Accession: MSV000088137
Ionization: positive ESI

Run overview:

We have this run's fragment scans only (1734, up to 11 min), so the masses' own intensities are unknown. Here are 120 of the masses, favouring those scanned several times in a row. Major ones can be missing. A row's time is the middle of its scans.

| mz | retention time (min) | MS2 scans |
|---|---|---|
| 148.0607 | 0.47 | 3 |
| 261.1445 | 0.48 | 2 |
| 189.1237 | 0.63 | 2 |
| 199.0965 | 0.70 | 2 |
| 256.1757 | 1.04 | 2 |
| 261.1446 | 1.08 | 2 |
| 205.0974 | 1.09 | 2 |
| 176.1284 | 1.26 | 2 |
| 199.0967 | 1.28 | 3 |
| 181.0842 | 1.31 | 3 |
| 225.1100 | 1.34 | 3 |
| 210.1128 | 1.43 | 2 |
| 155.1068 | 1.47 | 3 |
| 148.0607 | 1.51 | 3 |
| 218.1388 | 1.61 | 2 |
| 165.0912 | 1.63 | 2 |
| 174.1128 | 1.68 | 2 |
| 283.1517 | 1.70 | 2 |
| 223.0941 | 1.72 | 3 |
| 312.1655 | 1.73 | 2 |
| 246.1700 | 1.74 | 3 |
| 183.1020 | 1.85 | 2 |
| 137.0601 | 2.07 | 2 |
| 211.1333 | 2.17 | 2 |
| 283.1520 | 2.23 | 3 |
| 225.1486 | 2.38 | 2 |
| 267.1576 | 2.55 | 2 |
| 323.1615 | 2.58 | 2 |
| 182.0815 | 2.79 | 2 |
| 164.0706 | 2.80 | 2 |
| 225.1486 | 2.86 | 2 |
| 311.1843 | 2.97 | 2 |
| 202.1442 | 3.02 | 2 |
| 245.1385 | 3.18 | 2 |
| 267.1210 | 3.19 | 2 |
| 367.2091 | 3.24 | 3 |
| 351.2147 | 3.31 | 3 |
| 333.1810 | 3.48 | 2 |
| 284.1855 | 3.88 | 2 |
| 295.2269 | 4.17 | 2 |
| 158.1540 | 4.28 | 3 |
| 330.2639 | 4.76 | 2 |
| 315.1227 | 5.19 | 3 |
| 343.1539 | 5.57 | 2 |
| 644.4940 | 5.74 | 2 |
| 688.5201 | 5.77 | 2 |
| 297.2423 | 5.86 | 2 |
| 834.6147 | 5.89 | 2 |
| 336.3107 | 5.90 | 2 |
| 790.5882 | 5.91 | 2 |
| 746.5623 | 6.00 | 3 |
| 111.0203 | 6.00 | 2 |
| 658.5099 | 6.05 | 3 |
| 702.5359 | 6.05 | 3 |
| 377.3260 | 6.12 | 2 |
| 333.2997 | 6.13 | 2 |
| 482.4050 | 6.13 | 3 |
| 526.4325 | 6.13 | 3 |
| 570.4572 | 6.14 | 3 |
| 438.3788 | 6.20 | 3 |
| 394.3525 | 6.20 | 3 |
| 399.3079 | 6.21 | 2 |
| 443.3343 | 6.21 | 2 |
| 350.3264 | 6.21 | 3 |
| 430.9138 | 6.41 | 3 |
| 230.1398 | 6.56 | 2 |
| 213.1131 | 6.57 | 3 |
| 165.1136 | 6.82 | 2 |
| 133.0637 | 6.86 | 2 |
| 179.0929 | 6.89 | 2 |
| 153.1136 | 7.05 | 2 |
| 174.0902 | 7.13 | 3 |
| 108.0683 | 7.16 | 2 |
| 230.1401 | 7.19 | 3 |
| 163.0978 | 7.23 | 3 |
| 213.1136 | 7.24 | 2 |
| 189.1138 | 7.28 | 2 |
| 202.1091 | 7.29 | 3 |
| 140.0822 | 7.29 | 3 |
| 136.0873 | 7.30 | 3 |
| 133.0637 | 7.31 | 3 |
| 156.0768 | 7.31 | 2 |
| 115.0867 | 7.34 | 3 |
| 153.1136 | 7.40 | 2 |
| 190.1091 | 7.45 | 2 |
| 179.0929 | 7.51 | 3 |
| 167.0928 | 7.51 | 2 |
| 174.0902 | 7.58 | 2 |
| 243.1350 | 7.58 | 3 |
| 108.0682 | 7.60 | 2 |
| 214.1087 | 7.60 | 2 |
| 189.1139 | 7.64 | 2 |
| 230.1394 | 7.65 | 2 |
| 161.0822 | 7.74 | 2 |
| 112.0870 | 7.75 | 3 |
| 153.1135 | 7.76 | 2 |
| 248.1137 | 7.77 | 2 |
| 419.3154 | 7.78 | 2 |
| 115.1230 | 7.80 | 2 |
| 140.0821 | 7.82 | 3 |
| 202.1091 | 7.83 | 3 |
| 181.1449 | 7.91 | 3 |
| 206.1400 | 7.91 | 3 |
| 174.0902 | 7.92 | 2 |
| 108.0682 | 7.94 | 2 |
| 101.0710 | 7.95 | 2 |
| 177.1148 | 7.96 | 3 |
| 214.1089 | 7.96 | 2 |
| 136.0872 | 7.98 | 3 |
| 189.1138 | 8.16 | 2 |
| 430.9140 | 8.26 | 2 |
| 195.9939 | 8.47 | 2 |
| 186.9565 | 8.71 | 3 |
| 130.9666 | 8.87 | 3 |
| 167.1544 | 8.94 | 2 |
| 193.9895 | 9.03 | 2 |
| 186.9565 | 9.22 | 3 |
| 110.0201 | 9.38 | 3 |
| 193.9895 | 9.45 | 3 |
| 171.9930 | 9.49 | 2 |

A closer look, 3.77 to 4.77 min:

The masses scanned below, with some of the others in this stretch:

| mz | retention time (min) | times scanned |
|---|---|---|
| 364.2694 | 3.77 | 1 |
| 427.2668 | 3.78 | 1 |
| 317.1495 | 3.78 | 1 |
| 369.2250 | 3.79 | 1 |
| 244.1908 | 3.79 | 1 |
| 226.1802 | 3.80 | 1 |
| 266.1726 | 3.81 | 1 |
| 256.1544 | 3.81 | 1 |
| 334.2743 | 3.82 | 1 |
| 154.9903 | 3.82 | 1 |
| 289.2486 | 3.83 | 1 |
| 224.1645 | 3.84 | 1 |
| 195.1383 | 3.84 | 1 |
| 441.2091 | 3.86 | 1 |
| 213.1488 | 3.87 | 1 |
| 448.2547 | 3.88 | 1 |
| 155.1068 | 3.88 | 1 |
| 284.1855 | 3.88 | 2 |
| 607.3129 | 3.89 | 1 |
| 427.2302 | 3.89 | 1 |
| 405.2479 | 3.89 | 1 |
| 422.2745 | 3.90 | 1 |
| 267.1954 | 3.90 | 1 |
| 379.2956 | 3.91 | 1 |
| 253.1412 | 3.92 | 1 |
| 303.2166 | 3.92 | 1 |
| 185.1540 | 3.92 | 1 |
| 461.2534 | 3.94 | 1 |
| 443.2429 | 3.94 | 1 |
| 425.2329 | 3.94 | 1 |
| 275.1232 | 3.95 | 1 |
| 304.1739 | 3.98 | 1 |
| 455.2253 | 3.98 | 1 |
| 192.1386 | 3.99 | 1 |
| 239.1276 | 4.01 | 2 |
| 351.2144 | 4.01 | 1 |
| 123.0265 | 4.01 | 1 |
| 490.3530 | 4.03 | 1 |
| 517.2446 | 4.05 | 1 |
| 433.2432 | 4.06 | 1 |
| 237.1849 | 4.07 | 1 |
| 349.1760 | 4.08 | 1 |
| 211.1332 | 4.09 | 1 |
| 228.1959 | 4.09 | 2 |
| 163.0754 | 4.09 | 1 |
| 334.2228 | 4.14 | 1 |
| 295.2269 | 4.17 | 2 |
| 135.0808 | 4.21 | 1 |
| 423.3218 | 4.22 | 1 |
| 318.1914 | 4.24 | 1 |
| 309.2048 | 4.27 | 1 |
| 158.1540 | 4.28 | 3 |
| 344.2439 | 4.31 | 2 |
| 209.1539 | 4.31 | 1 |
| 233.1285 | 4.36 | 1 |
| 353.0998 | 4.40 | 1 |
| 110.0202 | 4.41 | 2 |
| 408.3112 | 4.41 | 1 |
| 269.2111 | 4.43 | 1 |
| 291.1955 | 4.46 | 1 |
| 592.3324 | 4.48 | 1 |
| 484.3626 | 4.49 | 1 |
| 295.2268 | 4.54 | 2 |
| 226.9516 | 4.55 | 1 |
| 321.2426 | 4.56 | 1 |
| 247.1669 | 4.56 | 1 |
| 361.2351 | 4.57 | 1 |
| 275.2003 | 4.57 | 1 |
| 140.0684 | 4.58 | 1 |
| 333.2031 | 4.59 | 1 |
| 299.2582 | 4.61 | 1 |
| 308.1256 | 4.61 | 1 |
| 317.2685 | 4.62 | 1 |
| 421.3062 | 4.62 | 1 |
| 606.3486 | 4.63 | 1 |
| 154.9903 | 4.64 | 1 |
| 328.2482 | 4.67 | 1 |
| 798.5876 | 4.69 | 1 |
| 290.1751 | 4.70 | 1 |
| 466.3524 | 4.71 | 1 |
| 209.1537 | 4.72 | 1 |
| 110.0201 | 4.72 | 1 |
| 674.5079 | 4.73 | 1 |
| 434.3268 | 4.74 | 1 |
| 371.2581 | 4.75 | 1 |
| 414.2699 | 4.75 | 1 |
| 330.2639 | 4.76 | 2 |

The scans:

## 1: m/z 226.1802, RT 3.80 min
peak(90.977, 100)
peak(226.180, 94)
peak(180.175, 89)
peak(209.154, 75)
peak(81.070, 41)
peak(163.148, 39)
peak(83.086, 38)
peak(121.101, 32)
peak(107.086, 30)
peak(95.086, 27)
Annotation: Ion formula probably C13H24NO2+. Estimated probability 0.88.
Peak assignments:
  m/z 81.070 C6H9+ (C7H15NO2 lost)
  m/z 83.086 C6H11+ (C7H13NO2 lost)
  m/z 95.086 C7H11+ (C6H13NO2 lost)
  m/z 107.086 C8H11+ (C5H13NO2 lost)
  m/z 121.101 C9H13+ (C4H11NO2 lost)
  m/z 163.148 C12H19+ (CH5NO2 lost)
  m/z 180.175 C12H22N+ (CH2O2 lost)
  m/z 209.154 C13H21O2+ (NH3 lost)
  m/z 226.180 C13H24NO2+ precursor

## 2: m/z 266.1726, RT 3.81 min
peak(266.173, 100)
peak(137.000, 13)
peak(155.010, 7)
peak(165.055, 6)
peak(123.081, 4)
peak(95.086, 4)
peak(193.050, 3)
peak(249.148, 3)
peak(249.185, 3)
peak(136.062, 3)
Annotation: By mass alone: 136.062 C5H6N5+, 95.086 C7H11+. Often a marker: 136.062 (protonated adenine); isomers are possible.

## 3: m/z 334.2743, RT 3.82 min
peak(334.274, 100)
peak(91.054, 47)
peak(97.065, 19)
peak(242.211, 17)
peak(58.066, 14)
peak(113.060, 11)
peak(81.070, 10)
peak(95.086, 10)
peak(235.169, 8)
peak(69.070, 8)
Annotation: Ion formula probably C21H36NO2+. Estimated probability 0.80.
Peak assignments:
  m/z 58.066 C3H8N+
  m/z 69.070 C5H9+
  m/z 81.070 C6H9+
  m/z 91.054 C7H7+
  m/z 95.086 C7H11+
  m/z 97.065 C6H9O+
  m/z 113.060 C6H9O2+
  m/z 235.169 C15H23O2+ (C6H13N lost)
  m/z 242.211 C14H28NO2+ (C7H8 lost)
  m/z 334.274 C21H36NO2+ precursor

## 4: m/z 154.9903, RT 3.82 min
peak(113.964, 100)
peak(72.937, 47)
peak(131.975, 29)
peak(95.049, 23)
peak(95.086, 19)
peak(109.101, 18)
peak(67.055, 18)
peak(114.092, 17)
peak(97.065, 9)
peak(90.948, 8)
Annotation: Probably not a sample metabolite as such: iron adduct ion, FeC4H7N2O+. Estimated probability 0.96.

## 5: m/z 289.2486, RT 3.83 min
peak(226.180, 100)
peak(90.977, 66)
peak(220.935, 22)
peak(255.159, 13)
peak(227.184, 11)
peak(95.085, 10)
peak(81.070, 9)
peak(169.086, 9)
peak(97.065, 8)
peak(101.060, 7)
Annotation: Ion formula probably C15H33N2O3+. Another ion of the same compound would help confirm this. Some main peaks are unassigned, so the spectrum may be mixed.

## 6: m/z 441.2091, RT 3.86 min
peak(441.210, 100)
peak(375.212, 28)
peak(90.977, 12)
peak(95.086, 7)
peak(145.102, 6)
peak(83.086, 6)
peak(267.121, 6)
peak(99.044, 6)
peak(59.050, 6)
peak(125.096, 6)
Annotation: The ion is C20H34NaO9+. A better scan would help confirm this.

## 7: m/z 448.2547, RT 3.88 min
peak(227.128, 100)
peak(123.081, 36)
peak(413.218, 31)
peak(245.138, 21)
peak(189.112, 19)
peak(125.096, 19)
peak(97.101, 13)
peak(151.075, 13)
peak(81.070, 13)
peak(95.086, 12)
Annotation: Ion formula probably C21H38NO9+.
Peak assignments:
  m/z 81.070 C6H9+
  m/z 95.086 C7H11+
  m/z 97.101 C7H13+
  m/z 123.081 C8H11O+
  m/z 125.096 C8H13O+
  m/z 151.075 C9H11O2+
  m/z 189.112 C9H17O4+
  m/z 227.128 C12H19O4+
  m/z 245.138 C12H21O5+
  m/z 413.218 C21H33O8+ (H2O + NH3 lost)

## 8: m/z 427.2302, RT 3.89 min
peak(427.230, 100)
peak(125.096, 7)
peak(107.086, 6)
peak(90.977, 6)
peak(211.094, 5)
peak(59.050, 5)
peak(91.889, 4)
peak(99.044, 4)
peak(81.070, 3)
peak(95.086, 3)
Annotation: C20H36NaO8+; most likely C20H36O8 as [M+Na]+. No structure assigned. A better scan would help confirm this. Estimated probability 0.89.
Peak assignments:
  m/z 59.050 C3H7O+
  m/z 81.070 C6H9+
  m/z 95.086 C7H11+
  m/z 99.044 C5H7O2+
  m/z 107.086 C8H11+
  m/z 125.096 C8H13O+
  m/z 211.094 C9H16NaO4+
  m/z 427.230 C20H36NaO8+ precursor

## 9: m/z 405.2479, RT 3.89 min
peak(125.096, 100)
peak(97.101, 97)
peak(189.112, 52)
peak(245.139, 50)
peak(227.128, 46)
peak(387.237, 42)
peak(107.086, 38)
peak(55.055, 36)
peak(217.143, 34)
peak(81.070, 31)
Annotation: Appears at about the same time as scan 8, and the two masses fit one molecule, C20H36O8, as [M+Na]+ there and [M+H]+ here. So this ion is probably C20H37O8+.
Peak assignments:
  m/z 55.055 C4H7+
  m/z 81.070 C6H9+
  m/z 97.101 C7H13+
  m/z 107.086 C8H11+
  m/z 125.096 C8H13O+
  m/z 189.112 C9H17O4+
  m/z 217.143 C11H21O4+ (C9H16O4 lost)
  m/z 227.128 C12H19O4+ (C8H18O4 lost)
  m/z 245.139 C12H21O5+ (C8H16O3 lost)
  m/z 387.237 C20H35O7+ (H2O lost)

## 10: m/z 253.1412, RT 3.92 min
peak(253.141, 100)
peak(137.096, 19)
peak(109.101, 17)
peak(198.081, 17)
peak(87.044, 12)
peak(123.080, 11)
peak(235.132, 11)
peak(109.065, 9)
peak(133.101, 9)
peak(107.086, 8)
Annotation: C12H22NaO4+; most likely C12H22O4 as [M+Na]+. No structure assigned. Another ion of the same compound would help confirm this. Estimated probability 0.93.
Peak assignments:
  m/z 87.044 C4H7O2+ (C8H15NaO2 lost)
  m/z 107.086 C8H11+
  m/z 109.065 C7H9O+
  m/z 109.101 C8H13+ (C4H9NaO4 lost)
  m/z 123.080 C8H11O+
  m/z 133.101 C10H13+
  m/z 137.096 C9H13O+
  m/z 253.141 C12H22NaO4+ precursor

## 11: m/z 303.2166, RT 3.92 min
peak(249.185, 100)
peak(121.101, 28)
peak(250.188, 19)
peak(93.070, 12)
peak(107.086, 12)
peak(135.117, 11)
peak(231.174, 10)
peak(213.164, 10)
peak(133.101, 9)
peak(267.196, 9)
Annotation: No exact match. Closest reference: 13,14-dihydro Prostaglandin F1-alpha, CCCCCC(O)CCC1C(O)CC(O)C1CCCCCCC(=O)O ([M+H]+ 359.2792), shifted by -56.0626 (-C4H8). 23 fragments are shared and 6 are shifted. Formula C16H30O5, [M+H]+. Treat the relationship as a lead only.
Peak assignments:
  m/z 93.070 C7H9+
  m/z 107.086 C8H11+
  m/z 121.101 C9H13+
  m/z 133.101 C10H13+
  m/z 135.117 C10H15+
  m/z 213.164 C16H21+
  m/z 231.174 C16H23O+
  m/z 249.185 C16H25O2+ (3 H2O lost)
  m/z 267.196 C16H27O3+ (2 H2O lost)

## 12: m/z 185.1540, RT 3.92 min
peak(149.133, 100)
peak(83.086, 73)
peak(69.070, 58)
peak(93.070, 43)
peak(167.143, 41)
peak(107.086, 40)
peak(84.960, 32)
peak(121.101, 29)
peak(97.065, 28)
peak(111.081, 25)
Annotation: The ion is C11H21O2+. Estimated probability 1.00.
Peak assignments:
  m/z 69.070 C5H9+ (C6H12O2 lost)
  m/z 83.086 C6H11+ (C5H10O2 lost)
  m/z 93.070 C7H9+
  m/z 97.065 C6H9O+ (C5H12O lost)
  m/z 107.086 C8H11+
  m/z 111.081 C7H11O+ (C4H10O lost)
  m/z 121.101 C9H13+
  m/z 149.133 C11H17+ (2 H2O lost)
  m/z 167.143 C11H19O+ (H2O lost)

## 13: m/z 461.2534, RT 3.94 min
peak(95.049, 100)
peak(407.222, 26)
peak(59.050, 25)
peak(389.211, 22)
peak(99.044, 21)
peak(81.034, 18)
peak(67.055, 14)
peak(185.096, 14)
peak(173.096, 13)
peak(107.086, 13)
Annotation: C26H37O7+; most likely C26H36O7 as [M+H]+. No structure assigned. Estimated probability 0.95.
Peak assignments:
  m/z 59.050 C3H7O+
  m/z 67.055 C5H7+
  m/z 81.034 C5H5O+
  m/z 95.049 C6H7O+
  m/z 99.044 C5H7O2+
  m/z 107.086 C8H11+
  m/z 173.096 C12H13O+
  m/z 185.096 C13H13O+
  m/z 389.211 C26H29O3+
  m/z 407.222 C26H31O4+ (3 H2O lost)

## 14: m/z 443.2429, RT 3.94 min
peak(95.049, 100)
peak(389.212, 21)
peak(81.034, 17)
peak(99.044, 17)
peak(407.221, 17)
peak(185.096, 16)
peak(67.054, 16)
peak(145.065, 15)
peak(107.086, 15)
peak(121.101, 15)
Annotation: Appears at about the same time as scan 13, and together they fit one molecule, C26H36O7, as [M+H]+ there and [M+H-H2O]+ here. The ion is then C26H35O6+.
Peak assignments:
  m/z 67.054 C5H7+
  m/z 81.034 C5H5O+
  m/z 95.049 C6H7O+
  m/z 99.044 C5H7O2+
  m/z 107.086 C8H11+
  m/z 121.101 C9H13+
  m/z 145.065 C10H9O+
  m/z 185.096 C13H13O+
  m/z 389.212 C26H29O3+ (3 H2O lost)
  m/z 407.221 C26H31O4+ (2 H2O lost)

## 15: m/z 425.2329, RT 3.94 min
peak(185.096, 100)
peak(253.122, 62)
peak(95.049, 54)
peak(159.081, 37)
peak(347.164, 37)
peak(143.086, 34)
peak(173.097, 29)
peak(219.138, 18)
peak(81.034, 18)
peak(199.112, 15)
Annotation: Comes out with scan 13, and the two masses fit one molecule, C26H36O7, as [M+H]+ there and [M+H-2H2O]+ here. That would make the ion C26H33O5+.
Peak assignments:
  m/z 81.034 C5H5O+
  m/z 95.049 C6H7O+
  m/z 143.086 C11H11+
  m/z 159.081 C11H11O+
  m/z 173.097 C12H13O+
  m/z 185.096 C13H13O+
  m/z 199.112 C14H15O+
  m/z 219.138 C14H19O2+
  m/z 253.122 C17H17O2+ (C9H16O3 lost)
  m/z 347.164 C23H23O3+

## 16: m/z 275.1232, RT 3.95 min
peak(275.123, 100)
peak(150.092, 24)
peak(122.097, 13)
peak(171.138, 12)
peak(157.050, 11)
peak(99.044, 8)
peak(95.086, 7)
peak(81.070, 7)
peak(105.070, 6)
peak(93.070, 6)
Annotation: Elutes with scan 10, and the two masses fit one molecule, C12H22O4, as [M+Na]+ there and [M+2Na-H]+ here. Without that clue: Candidate ion formulas, none certain: C11H19N2O6+ 0.20. By mass alone: 157.050 C7H9O4+, 150.092 C9H12NO+, 122.097 C8H12N+, 105.070 C8H9+, 99.044 C5H7O2+, 95.086 C7H11+, 93.070 C7H9+, 81.070 C6H9+.

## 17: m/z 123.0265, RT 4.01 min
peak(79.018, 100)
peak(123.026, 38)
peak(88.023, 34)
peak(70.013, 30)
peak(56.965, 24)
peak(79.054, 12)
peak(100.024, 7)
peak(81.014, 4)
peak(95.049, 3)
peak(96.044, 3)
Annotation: No annotation.

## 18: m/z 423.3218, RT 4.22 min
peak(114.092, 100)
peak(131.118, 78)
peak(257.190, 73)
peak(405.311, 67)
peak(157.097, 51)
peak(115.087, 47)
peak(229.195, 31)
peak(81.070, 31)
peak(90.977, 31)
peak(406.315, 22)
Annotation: C24H43N2O4+; most likely C24H42N2O4 as [M+H]+. No structure assigned. Estimated probability 0.86.
Peak assignments:
  m/z 81.070 C6H9+
  m/z 114.092 C6H12NO+
  m/z 115.087 C5H11N2O+
  m/z 131.118 C6H15N2O+
  m/z 157.097 C7H13N2O2+
  m/z 229.195 C17H25+ (C7H18N2O4 lost)
  m/z 405.311 C24H41N2O3+ (H2O lost)

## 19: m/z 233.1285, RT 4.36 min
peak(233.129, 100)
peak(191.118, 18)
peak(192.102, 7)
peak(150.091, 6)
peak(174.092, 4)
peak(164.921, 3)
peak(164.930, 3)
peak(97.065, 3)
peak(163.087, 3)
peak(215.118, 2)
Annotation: The ion is C13H17N2O2+. Estimated probability 0.99.
Peak assignments:
  m/z 97.065 C6H9O+ (C7H8N2O lost)
  m/z 150.091 C9H12NO+ (C4H5NO lost)
  m/z 163.087 C9H11N2O+ (C4H6O lost)
  m/z 174.092 C11H12NO+ (C2H5NO lost)
  m/z 191.118 C11H15N2O+ (C2H2O lost)
  m/z 192.102 C11H14NO2+ (C2H3N lost)
  m/z 215.118 C13H15N2O+ (H2O lost)
  m/z 233.129 C13H17N2O2+ precursor

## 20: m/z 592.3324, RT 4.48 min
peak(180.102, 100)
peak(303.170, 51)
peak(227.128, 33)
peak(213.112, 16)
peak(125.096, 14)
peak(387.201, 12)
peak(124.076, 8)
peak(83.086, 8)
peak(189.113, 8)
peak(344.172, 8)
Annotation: The ion is C28H50NO12+. Estimated probability 0.98.
Peak assignments:
  m/z 83.086 C6H11+
  m/z 125.096 C8H13O+
  m/z 180.102 C10H14NO2+
  m/z 189.113 C9H17O4+
  m/z 213.112 C11H17O4+
  m/z 227.128 C12H19O4+
  m/z 387.201 C19H31O8+

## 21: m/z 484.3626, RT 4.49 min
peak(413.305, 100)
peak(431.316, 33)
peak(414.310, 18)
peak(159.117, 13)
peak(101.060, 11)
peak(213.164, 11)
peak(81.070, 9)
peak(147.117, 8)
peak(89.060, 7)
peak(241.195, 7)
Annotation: Level 3: related to the [M+NH4]+ ion of trihydroxycholestanoic acid, CC(CCCC(C)C1CCC2C3C(O)CC4CC(O)CCC4(C)C3CC(O)C12C)C(=O)O, with +O (+15.9949 Da). (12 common, 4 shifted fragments) So [M+NH4]+ of C27H46O6. Treat the relationship as a lead only.
Peak assignments:
  m/z 81.070 C6H9+
  m/z 147.117 C11H15+
  m/z 159.117 C12H15+
  m/z 213.164 C16H21+
  m/z 241.195 C18H25+
  m/z 413.305 C27H41O3+
  m/z 431.316 C27H43O4+ (2 H2O + NH3 lost)

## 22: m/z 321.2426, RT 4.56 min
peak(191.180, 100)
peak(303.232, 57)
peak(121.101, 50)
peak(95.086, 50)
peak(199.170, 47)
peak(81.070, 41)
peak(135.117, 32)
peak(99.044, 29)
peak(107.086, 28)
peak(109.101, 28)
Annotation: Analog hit: FA 20:3 | [M+H-H2O]+ | delta +31.9898 | +O2. 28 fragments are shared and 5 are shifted. That gives C20H33O3+. Treat the relationship as a lead only.
Peak assignments:
  m/z 81.070 C6H9+
  m/z 95.086 C7H11+
  m/z 99.044 C5H7O2+
  m/z 107.086 C8H11+
  m/z 109.101 C8H13+
  m/z 121.101 C9H13+
  m/z 135.117 C10H15+ (C10H18O3 lost)
  m/z 191.180 C14H23+ (C6H10O3 lost)
  m/z 303.232 C20H31O2+ (H2O lost)

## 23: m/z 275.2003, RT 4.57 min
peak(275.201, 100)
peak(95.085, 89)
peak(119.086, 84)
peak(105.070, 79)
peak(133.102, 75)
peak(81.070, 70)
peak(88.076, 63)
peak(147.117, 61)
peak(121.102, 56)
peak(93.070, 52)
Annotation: The ion is C18H27O2+. Estimated probability 1.00.
Peak assignments:
  m/z 81.070 C6H9+ (C12H18O2 lost)
  m/z 93.070 C7H9+ (C11H18O2 lost)
  m/z 95.085 C7H11+ (C11H16O2 lost)
  m/z 105.070 C8H9+ (C10H18O2 lost)
  m/z 119.086 C9H11+ (C9H16O2 lost)
  m/z 121.102 C9H13+ (C9H14O2 lost)
  m/z 133.102 C10H13+ (C8H14O2 lost)
  m/z 147.117 C11H15+ (C7H12O2 lost)
  m/z 275.201 C18H27O2+ precursor

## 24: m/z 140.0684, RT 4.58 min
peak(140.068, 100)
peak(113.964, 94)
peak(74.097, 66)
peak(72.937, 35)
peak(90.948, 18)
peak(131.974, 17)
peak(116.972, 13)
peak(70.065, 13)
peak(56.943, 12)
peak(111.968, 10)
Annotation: By mass alone: 70.065 C4H8N+.

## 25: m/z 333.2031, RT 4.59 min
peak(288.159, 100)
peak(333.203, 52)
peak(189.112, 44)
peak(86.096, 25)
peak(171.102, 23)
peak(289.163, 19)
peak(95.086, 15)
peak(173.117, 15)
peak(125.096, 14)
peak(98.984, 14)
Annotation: By mass alone: 173.117 C9H17O3+, 171.102 C9H15O3+, 125.096 C8H13O+, 95.086 C7H11+, 86.096 C5H12N+. Often a marker: 86.096 (leucine or isoleucine immonium); isomers are possible.

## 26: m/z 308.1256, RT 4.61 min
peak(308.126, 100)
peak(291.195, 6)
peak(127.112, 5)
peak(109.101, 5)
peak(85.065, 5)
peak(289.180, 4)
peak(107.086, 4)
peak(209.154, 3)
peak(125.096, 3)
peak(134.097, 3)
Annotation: The ion is C17H19NNaO3+. Another ion of the same compound would help confirm this. Estimated probability 0.98.
Peak assignments:
  m/z 85.065 C5H9O+
  m/z 107.086 C8H11+
  m/z 109.101 C8H13+ (C9H6NNaO3 lost)
  m/z 125.096 C8H13O+ (C9H6NNaO2 lost)
  m/z 127.112 C8H15O+ (C9H4NNaO2 lost)
  m/z 134.097 C9H12N+ (C8H7NaO3 lost)
  m/z 308.126 C17H19NNaO3+ precursor

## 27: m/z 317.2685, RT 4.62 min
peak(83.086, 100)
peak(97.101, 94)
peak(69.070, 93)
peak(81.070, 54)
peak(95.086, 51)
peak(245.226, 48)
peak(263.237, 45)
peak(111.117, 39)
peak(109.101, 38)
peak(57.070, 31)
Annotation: Likely 9,10-Dihydroxystearic acid, CCCCCCCCC(O)C(O)CCCCCCCC(=O)O or a close isomer (C18H36O4, [M+H]+). Estimated probability 0.84.
Peak assignments:
  m/z 57.070 C4H9+
  m/z 69.070 C5H9+
  m/z 81.070 C6H9+
  m/z 83.086 C6H11+
  m/z 95.086 C7H11+
  m/z 97.101 C7H13+
  m/z 109.101 C8H13+
  m/z 111.117 C8H15+
  m/z 245.226 C18H29+
  m/z 263.237 C18H31O+ (3 H2O lost)

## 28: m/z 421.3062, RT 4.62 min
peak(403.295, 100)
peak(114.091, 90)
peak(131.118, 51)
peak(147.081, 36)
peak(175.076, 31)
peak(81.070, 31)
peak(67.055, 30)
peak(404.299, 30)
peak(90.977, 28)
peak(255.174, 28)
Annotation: C24H41N2O4+; most likely C24H40N2O4 as [M+H]+. No structure assigned. Estimated probability 0.80.
Peak assignments:
  m/z 67.055 C5H7+
  m/z 81.070 C6H9+
  m/z 114.091 C6H12NO+
  m/z 131.118 C6H15N2O+
  m/z 147.081 C10H11O+
  m/z 175.076 C11H11O2+
  m/z 403.295 C24H39N2O3+ (H2O lost)

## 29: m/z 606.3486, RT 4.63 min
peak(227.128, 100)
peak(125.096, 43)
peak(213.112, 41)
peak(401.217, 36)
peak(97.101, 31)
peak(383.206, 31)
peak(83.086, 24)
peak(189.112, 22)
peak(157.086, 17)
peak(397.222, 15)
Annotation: Ion formula probably C29H52NO12+.
Peak assignments:
  m/z 83.086 C6H11+
  m/z 97.101 C7H13+
  m/z 125.096 C8H13O+
  m/z 157.086 C8H13O3+
  m/z 189.112 C9H17O4+
  m/z 213.112 C11H17O4+
  m/z 227.128 C12H19O4+
  m/z 383.206 C20H31O7+
  m/z 397.222 C21H33O7+
  m/z 401.217 C20H33O8+

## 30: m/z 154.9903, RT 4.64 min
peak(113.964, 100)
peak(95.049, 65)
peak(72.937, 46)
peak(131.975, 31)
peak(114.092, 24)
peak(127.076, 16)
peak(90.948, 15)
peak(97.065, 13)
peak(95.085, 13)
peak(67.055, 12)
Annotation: Probably not a sample metabolite as such: iron adduct ion, FeC4H7N2O+. Estimated probability 0.96.

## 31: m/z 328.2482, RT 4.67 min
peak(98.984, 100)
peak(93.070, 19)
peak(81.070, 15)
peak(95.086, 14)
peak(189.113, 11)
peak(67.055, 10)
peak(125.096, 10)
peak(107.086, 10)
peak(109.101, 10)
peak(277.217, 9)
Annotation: C18H34NO4+; most likely C18H30O4 as [M+NH4]+. No structure assigned. Some main peaks are unassigned, so the spectrum may be mixed.

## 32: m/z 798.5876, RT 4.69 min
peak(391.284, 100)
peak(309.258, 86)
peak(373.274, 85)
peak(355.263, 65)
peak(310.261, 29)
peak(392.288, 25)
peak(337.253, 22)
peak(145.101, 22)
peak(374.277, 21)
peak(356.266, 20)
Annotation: Likely 12-Ketolithocholic acid, CC(CCC(=O)O)C1CCC2C3CCC4CC(O)CCC4(C)C3CC(=O)C12C or a close isomer (C24H38O4, [2M+NH4]+). Another ion of the same compound would help confirm this. Estimated probability 0.75.
Peak assignments:
  m/z 145.101 C11H13+
  m/z 309.258 C23H33+
  m/z 337.253 C24H33O+
  m/z 355.263 C24H35O2+
  m/z 373.274 C24H37O3+
  m/z 391.284 C24H39O4+

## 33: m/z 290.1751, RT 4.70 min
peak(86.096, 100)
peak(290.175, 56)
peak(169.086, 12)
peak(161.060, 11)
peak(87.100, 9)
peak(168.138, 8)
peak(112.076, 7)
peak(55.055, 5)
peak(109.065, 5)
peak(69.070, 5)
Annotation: Formula C17H23NO3, ion [M+H]+. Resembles Tetrahydropiperine (O=C(CCCCc1ccc2c(c1)OCO2)N1CCCCC1) but not peak for peak; possibly an isomer.
Peak assignments:
  m/z 69.070 C5H9+
  m/z 86.096 C5H12N+
  m/z 112.076 C6H10NO+ (C11H14O2 lost)
  m/z 161.060 C10H9O2+ (C7H15NO lost)
  m/z 168.138 C10H18NO+ (C7H6O2 lost)
  m/z 290.175 C17H24NO3+ precursor

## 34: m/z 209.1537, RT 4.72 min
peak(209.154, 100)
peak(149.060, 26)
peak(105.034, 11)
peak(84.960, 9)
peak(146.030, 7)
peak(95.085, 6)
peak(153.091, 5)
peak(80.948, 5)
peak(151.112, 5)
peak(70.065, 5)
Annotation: Mass differences fit C4H8 to 153.091. By mass alone: 151.112 C10H15O+, 95.085 C7H11+.

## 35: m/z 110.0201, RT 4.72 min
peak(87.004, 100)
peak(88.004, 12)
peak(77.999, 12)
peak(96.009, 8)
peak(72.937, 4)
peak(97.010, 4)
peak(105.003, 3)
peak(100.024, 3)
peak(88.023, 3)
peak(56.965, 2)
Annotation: Reads as inorganic or metal-containing ion. A better scan would help confirm this. Estimated probability 0.89.

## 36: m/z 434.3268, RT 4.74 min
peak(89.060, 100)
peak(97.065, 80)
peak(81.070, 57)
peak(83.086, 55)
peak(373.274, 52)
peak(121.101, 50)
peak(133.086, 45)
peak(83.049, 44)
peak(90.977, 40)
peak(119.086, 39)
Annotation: Ion formula probably C26H44NO4+. Estimated probability 0.87.
Peak assignments:
  m/z 81.070 C6H9+
  m/z 83.049 C5H7O+
  m/z 83.086 C6H11+
  m/z 97.065 C6H9O+
  m/z 119.086 C9H11+
  m/z 121.101 C9H13+
  m/z 373.274 C24H37O3+ (C2H7NO lost)

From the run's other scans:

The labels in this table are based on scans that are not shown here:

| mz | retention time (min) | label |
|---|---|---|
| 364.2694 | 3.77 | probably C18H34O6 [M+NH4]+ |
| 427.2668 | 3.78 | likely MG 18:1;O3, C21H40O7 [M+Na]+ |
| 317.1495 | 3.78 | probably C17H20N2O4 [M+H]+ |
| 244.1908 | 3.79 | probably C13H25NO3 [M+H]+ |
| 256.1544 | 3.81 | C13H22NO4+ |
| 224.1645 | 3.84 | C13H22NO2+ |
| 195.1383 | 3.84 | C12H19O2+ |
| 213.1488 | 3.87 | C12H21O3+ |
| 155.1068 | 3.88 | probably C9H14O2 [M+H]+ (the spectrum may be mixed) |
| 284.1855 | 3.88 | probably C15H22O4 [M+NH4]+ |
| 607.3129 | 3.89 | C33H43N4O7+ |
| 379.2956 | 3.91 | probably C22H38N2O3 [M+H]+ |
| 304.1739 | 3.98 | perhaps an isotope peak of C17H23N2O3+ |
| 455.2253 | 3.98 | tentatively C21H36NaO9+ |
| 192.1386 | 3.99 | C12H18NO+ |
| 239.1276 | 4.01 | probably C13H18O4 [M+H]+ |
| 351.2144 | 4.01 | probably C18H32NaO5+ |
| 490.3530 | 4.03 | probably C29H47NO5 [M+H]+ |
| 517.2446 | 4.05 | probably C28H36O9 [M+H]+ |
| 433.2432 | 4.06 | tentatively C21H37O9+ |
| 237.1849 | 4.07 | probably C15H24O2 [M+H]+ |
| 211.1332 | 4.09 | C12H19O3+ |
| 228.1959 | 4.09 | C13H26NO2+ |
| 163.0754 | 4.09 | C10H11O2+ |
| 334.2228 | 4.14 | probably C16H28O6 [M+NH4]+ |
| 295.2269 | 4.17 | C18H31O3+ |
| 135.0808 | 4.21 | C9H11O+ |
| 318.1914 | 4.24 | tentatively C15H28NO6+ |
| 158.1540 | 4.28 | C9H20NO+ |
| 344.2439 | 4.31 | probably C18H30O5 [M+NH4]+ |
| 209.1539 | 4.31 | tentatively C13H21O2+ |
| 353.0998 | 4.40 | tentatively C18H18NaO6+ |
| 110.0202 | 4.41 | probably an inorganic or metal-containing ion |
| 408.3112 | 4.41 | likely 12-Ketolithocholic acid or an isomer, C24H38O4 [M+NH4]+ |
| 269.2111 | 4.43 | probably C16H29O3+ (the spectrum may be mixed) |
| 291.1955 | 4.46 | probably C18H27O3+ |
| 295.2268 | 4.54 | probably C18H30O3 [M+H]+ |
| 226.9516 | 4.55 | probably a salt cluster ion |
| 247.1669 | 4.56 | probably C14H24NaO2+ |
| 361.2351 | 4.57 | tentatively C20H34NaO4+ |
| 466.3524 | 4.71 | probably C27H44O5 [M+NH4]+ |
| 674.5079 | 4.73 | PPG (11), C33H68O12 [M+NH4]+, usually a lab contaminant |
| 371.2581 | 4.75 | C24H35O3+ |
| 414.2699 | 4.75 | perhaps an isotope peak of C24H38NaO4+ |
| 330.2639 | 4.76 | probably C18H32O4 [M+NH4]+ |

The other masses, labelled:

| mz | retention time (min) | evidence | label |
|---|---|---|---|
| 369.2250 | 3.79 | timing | probably [M+Na]+ of the molecule that gives 364.2694 (C18H34O6) |
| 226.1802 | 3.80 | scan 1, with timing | probably [M+H-H2O]+ of the molecule that gives 244.1908 (C13H25NO3) |
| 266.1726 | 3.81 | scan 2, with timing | probably [M+Na]+ of the molecule that gives 244.1908 (C13H25NO3) |
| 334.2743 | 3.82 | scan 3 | tentatively C21H36NO2+ |
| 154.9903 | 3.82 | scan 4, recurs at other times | probably an iron adduct ion (perhaps background, or a peak's tail) |
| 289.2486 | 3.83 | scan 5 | tentatively C15H33N2O3+ (the spectrum may be mixed) |
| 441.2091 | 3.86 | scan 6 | probably C20H34NaO9+ |
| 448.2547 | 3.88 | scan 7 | tentatively C21H38NO9+ |
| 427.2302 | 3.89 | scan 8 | probably C20H36O8 [M+Na]+ |
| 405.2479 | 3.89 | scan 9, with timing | probably [M+H]+ of the molecule that gives 427.2302 (C20H36O8) |
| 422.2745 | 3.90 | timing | probably [M+NH4]+ of the molecule that gives 427.2302 (C20H36O8) |
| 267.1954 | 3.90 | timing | probably [M+H-2H2O]+ of the molecule that gives 303.2166 (C16H30O5) |
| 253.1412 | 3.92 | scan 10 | probably C12H22O4 [M+Na]+ |
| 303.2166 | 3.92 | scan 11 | probably C16H30O5 [M+H]+ |
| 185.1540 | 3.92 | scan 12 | C11H21O2+ |
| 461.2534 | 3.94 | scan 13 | probably C26H36O7 [M+H]+ |
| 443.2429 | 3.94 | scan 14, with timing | probably [M+H-H2O]+ of the molecule that gives 461.2534 (C26H36O7) |
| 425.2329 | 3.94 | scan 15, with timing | probably [M+H-2H2O]+ of the molecule that gives 461.2534 (C26H36O7) |
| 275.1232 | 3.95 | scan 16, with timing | probably [M+2Na-H]+ of the molecule that gives 253.1412 (C12H22O4) |
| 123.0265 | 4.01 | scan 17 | not assigned |
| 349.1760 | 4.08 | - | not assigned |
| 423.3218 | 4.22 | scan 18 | probably C24H42N2O4 [M+H]+ |
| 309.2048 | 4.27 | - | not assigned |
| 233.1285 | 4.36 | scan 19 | C13H17N2O2+ |
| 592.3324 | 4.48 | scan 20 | C28H50NO12+ |
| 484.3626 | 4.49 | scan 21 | probably C27H46O6 [M+NH4]+ |
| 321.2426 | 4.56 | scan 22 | C20H33O3+ |
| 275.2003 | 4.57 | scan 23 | C18H27O2+ |
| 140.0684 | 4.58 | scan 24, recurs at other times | not assigned (perhaps background, or a peak's tail) |
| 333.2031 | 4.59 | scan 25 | not assigned |
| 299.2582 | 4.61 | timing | probably [M+H-H2O]+ of the molecule that gives 317.2685 (likely 9,10-Dihydroxystearic acid or an isomer) |
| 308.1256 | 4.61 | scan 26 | probably C17H19NNaO3+ |
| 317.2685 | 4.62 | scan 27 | likely 9,10-Dihydroxystearic acid or an isomer, C18H36O4 [M+H]+ |
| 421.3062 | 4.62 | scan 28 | probably C24H40N2O4 [M+H]+ |
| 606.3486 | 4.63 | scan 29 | tentatively C29H52NO12+ |
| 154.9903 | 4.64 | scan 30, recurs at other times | probably an iron adduct ion (perhaps background, or a peak's tail) |
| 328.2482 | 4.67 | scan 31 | probably C18H30O4 [M+NH4]+ (the spectrum may be mixed) |
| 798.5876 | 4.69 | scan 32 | likely 12-Ketolithocholic acid or an isomer, C24H38O4 [2M+NH4]+ |
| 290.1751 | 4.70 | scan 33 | tentatively Tetrahydropiperine or an isomer, C17H23NO3 [M+H]+ |
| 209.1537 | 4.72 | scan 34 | not assigned |
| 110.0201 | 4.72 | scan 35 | probably an inorganic or metal-containing ion |
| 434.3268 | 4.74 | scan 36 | tentatively C26H44NO4+ |

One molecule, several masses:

- At 3.77 min, 2 masses probably come from one molecule, C18H34O6: 364.2694 [M+NH4]+ and 369.2250 [M+Na]+.
- At 3.79 min, 3 masses probably come from one molecule, C13H25NO3: 244.1908 [M+H]+, 266.1726 [M+Na]+ and 226.1802 [M+H-H2O]+.
- At 3.89 min, 3 masses probably come from one molecule, C20H36O8: 427.2302 [M+Na]+, 405.2479 [M+H]+ and 422.2745 [M+NH4]+.
- At 3.92 min, 2 masses probably come from one molecule, C12H22O4: 253.1412 [M+Na]+ and 275.1232 [M+2Na-H]+.
- At 3.92 min, 2 masses probably come from one molecule, C16H30O5: 303.2166 [M+H]+ and 267.1954 [M+H-2H2O]+.
- At 3.94 min, 3 masses probably come from one molecule, C26H36O7: 461.2534 [M+H]+, 443.2429 [M+H-H2O]+ and 425.2329 [M+H-2H2O]+.
- At 4.62 min, 2 masses probably come from one molecule, likely 9,10-Dihydroxystearic acid or an isomer (C18H36O4): 317.2685 [M+H]+ and 299.2582 [M+H-H2O]+.